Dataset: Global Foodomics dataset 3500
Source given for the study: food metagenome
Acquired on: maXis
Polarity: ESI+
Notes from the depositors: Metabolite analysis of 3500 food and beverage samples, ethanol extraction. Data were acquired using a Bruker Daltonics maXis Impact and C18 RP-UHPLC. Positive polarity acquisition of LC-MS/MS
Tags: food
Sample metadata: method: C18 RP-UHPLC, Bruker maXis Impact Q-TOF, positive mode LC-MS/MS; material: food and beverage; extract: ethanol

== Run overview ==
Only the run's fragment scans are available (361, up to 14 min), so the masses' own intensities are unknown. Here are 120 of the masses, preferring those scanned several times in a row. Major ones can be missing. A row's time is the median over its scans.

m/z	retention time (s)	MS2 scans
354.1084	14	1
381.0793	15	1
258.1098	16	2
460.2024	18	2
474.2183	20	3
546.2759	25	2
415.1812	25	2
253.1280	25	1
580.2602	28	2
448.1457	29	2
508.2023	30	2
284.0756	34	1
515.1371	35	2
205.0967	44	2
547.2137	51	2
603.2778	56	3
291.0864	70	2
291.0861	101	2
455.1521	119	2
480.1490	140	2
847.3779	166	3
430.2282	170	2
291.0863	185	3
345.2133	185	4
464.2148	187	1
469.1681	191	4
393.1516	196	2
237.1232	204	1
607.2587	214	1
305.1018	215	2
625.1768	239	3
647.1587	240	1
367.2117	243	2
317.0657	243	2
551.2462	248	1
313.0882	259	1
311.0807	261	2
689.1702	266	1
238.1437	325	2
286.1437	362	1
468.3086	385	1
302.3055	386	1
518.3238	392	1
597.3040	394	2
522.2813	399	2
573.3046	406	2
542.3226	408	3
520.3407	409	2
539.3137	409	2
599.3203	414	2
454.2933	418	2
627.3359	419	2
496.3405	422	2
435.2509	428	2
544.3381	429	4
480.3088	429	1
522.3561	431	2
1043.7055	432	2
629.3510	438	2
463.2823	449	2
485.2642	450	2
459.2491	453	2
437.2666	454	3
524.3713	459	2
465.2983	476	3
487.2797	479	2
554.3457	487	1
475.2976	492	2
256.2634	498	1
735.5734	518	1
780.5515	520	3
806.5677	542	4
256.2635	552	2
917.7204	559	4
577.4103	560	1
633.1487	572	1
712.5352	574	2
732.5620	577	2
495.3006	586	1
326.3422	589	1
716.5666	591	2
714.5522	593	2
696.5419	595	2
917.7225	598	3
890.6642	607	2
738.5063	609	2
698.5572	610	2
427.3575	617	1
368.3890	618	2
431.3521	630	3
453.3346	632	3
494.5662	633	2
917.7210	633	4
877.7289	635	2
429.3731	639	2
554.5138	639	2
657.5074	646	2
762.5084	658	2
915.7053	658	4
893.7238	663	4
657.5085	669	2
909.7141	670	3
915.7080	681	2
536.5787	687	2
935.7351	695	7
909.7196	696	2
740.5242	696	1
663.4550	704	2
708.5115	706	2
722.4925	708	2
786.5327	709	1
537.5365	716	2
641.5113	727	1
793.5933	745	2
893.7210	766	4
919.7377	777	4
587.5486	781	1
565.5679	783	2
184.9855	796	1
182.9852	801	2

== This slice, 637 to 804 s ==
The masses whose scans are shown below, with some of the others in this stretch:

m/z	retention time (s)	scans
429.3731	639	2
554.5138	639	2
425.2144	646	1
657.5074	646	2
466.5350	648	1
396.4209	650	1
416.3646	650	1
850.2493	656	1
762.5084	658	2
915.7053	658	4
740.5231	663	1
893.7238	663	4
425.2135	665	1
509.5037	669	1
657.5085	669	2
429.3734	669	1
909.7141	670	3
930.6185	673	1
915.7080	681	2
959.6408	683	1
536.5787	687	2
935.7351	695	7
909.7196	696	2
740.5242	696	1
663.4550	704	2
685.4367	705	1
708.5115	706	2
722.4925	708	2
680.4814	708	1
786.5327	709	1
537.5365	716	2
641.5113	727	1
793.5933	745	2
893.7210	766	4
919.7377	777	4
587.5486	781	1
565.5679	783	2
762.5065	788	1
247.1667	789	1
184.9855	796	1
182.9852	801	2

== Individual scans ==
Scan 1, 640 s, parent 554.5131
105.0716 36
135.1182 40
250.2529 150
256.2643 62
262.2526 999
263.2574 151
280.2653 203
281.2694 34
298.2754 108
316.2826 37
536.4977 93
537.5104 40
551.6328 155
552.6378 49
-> A weak lead: Cer 34:1;O3, C34H67NO4, [M+H]+.
Peak formulas, by exact mass:
- m/z 250.2529 C17H32N+
- m/z 256.2643 C16H34NO+
- m/z 262.2526 C18H32N+
- m/z 298.2754 C18H36NO2+

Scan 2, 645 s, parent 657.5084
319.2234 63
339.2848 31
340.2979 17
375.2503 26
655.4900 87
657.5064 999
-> The ion is C39H70NaO6+.
Peak formulas, by exact mass:
- m/z 319.2234 C18H32NaO3+
- m/z 339.2848 C19H40NaO3+
- m/z 657.5064 precursor

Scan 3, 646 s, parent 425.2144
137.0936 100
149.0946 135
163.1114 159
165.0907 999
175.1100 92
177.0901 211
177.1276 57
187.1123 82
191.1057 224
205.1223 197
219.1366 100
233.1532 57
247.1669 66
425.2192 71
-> C20H34NaO8+; most likely C20H34O8 as [M+Na]+. No structure assigned. A better scan would help confirm this.
Peak formulas, by exact mass:
- m/z 137.0936 C7H14NaO+
- m/z 163.1114 C11H15O+
- m/z 165.0907 C10H13O2+
- m/z 175.1100 C10H16NaO+
- m/z 177.0901 C11H13O2+
- m/z 177.1276 C12H17O+
- m/z 187.1123 C13H15O+
- m/z 191.1057 C12H15O2+
- m/z 205.1223 C13H17O2+
- m/z 233.1532 C15H21O2+
- m/z 247.1669 C14H24NaO2+
- m/z 425.2192 precursor

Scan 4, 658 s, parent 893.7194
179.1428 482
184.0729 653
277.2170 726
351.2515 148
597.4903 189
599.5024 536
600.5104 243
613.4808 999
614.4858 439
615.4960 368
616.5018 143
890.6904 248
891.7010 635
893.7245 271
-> No confident formula. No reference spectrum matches.

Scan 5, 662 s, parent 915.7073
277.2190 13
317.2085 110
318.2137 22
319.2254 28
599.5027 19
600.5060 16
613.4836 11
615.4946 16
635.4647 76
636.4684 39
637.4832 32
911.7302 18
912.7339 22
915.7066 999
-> Tentative composition C57H96NaO7+.
Peak formulas, by exact mass:
- m/z 317.2085 C18H30NaO3+
- m/z 636.4684 C39H65NaO5+•
- m/z 915.7066 precursor

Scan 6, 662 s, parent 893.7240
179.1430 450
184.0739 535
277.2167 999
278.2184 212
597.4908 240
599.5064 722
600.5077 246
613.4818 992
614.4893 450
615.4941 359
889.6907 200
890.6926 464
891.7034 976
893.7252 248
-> No confident formula. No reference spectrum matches.

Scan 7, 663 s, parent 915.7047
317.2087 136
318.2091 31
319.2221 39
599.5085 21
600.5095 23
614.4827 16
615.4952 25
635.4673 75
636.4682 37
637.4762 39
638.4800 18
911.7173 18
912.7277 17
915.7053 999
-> Tentative composition C57H96NaO7+.
Peak formulas, by exact mass:
- m/z 317.2087 C18H30NaO3+
- m/z 319.2221 C18H32NaO3+
- m/z 637.4762 C39H66NaO5+
- m/z 915.7053 precursor

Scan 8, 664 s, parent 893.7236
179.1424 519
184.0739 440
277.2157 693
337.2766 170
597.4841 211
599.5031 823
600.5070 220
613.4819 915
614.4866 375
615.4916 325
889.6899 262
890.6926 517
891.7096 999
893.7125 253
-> No confident formula. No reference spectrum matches.

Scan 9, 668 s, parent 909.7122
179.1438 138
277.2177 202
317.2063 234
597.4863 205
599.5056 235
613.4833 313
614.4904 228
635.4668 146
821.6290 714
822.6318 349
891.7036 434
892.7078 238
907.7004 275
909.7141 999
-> Losses from the precursor: H2O to 891.7036. No confident formula. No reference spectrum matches.

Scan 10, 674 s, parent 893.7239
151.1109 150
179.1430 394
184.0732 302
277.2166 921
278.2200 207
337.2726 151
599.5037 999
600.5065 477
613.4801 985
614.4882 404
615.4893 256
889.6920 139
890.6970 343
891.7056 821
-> No confident formula. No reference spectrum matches.

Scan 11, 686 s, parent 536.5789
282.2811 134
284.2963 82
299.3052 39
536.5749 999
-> Tentative composition C36H74NO+.

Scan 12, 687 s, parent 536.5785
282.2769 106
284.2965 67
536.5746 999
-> Tentative composition C36H74NO+. A better scan would help confirm this.

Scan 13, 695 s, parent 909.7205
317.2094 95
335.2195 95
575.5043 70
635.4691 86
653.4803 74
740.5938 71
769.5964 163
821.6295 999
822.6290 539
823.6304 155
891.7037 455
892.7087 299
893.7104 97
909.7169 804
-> Tentative composition C55H98NaO8+.
Peak formulas, by exact mass:
- m/z 575.5043 C37H67O4+
- m/z 821.6295 C50H86NaO7+
- m/z 822.6290 C50H87NaO7+•
- m/z 891.7037 C55H96NaO7+
- m/z 892.7087 C55H97NaO7+•
- m/z 909.7169 precursor

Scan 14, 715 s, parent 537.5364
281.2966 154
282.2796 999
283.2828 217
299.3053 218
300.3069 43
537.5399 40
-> [M+H]+ of C34H68N2O2; a weak lead is N-[2-(hexadecanoylamino)ethyl]hexadecanamide, CCCCCCCCCCCCCCCC(=O)NCCNC(=O)CCCCCCCCCCCCCCC or something close to it. Class: Fatty Acyls.
Peak formulas, by exact mass:
- m/z 281.2966 C18H37N2+
- m/z 282.2796 C18H36NO+
- m/z 299.3053 C18H39N2O+
- m/z 537.5399 precursor

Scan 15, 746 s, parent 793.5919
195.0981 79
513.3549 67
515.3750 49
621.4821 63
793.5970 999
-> C48H82NaO7+; most likely C48H82O7 as [M+Na]+. No structure assigned. A better scan would help confirm this.
Peak formulas, by exact mass:
- m/z 195.0981 C9H16NaO3+
- m/z 515.3750 C32H51O5+
- m/z 621.4821 C39H66NaO4+
- m/z 793.5970 precursor

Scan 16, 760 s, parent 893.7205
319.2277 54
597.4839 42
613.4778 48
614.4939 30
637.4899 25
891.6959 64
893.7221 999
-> Tentative composition C55H98NaO7+. A better scan would help confirm this.
Peak formulas, by exact mass:
- m/z 319.2277 C20H31O3+
- m/z 613.4778 C37H66NaO5+
- m/z 614.4939 C39H66O5+•
- m/z 893.7221 precursor

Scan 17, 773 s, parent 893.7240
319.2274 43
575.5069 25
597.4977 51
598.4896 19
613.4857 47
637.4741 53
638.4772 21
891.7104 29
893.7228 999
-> Tentative composition C55H98NaO7+. A better scan would help confirm this.

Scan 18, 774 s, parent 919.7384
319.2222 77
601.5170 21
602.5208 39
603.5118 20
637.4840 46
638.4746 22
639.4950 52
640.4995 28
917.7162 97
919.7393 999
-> Tentative composition C57H100NaO7+.
Peak formulas, by exact mass:
- m/z 319.2222 C18H32NaO3+
- m/z 637.4840 C41H65O5+
- m/z 640.4995 C39H69NaO5+•
- m/z 919.7393 precursor

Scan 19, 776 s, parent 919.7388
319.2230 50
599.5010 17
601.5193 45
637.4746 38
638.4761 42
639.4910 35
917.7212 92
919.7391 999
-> Tentative composition C57H100NaO7+.

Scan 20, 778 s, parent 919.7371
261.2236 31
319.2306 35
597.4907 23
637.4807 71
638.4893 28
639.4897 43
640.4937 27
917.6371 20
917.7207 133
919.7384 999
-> Tentative composition C57H100NaO7+.

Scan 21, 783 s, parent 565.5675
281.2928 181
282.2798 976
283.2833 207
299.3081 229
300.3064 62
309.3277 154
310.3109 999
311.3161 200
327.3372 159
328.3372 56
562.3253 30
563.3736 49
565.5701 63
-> [M+H]+ of C36H72N2O2; a weak lead is N-[2-(hexadecanoylamino)ethyl]octadecanamide, CCCCCCCCCCCCCCCCCC(=O)NCCNC(=O)CCCCCCCCCCCCCCC or something close to it. Class: Fatty Acyls.
Peak formulas, by exact mass:
- m/z 282.2798 C18H36NO+
- m/z 309.3277 C20H41N2+
- m/z 310.3109 C20H40NO+
- m/z 327.3372 C20H43N2O+
- m/z 565.5701 precursor

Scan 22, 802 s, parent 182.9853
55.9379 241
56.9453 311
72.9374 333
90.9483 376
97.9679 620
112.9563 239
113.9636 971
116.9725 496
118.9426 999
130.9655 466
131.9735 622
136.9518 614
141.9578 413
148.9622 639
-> Reads as inorganic or metal-containing ion.

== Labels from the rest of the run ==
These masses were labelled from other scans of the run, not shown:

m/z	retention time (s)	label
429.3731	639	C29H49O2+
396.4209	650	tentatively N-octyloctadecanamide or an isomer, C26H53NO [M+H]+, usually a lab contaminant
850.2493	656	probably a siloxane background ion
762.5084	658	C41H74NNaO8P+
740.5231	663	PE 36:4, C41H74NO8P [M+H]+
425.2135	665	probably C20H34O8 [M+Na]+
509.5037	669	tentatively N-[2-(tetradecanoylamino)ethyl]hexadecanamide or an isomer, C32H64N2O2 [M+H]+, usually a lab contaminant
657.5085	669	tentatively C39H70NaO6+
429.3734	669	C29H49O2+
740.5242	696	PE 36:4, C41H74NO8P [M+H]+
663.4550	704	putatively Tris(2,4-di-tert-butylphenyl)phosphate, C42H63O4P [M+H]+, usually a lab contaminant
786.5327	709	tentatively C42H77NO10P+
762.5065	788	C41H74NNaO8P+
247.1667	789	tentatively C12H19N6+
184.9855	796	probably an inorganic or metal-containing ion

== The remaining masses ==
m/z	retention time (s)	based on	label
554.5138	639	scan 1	tentatively Cer 34:1;O3, C34H67NO4 [M+H]+
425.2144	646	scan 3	probably C20H34O8 [M+Na]+
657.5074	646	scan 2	C39H70NaO6+
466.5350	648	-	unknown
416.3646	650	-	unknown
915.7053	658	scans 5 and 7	tentatively C57H96NaO7+
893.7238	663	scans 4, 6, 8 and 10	unknown
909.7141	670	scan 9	unknown
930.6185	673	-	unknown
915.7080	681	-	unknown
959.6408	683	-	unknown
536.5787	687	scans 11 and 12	tentatively C36H74NO+
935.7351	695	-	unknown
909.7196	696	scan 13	tentatively C55H98NaO8+
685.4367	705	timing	probably [M+Na]+ of the molecule that gives 663.4550 (putatively Tris(2,4-di-tert-butylphenyl)phosphate), usually a lab contaminant
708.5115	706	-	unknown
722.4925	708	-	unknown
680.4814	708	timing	probably [M+NH4]+ of the molecule that gives 663.4550 (putatively Tris(2,4-di-tert-butylphenyl)phosphate), usually a lab contaminant
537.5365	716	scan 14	tentatively N-[2-(hexadecanoylamino)ethyl]hexadecanamide or an isomer, C34H68N2O2 [M+H]+, usually a lab contaminant
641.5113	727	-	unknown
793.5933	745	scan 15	probably C48H82O7 [M+Na]+
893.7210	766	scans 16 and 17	tentatively C55H98NaO7+
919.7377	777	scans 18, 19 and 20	tentatively C57H100NaO7+
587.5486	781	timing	probably [M+Na]+ of the molecule that gives 565.5679 (tentatively N-[2-(hexadecanoylamino)ethyl]octadecanamide or an isomer), usually a lab contaminant
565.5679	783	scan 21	tentatively N-[2-(hexadecanoylamino)ethyl]octadecanamide or an isomer, C36H72N2O2 [M+H]+, usually a lab contaminant
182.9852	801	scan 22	probably an inorganic or metal-containing ion

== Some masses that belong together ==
- At 704 s, 3 masses probably come from one molecule, putatively Tris(2,4-di-tert-butylphenyl)phosphate (C42H63O4P), usually a lab contaminant: 663.4550 [M+H]+, 685.4367 [M+Na]+ and 680.4814 [M+NH4]+.
- At 783 s, 2 masses probably come from one molecule, tentatively N-[2-(hexadecanoylamino)ethyl]octadecanamide or an isomer (C36H72N2O2), usually a lab contaminant: 565.5679 [M+H]+ and 587.5486 [M+Na]+.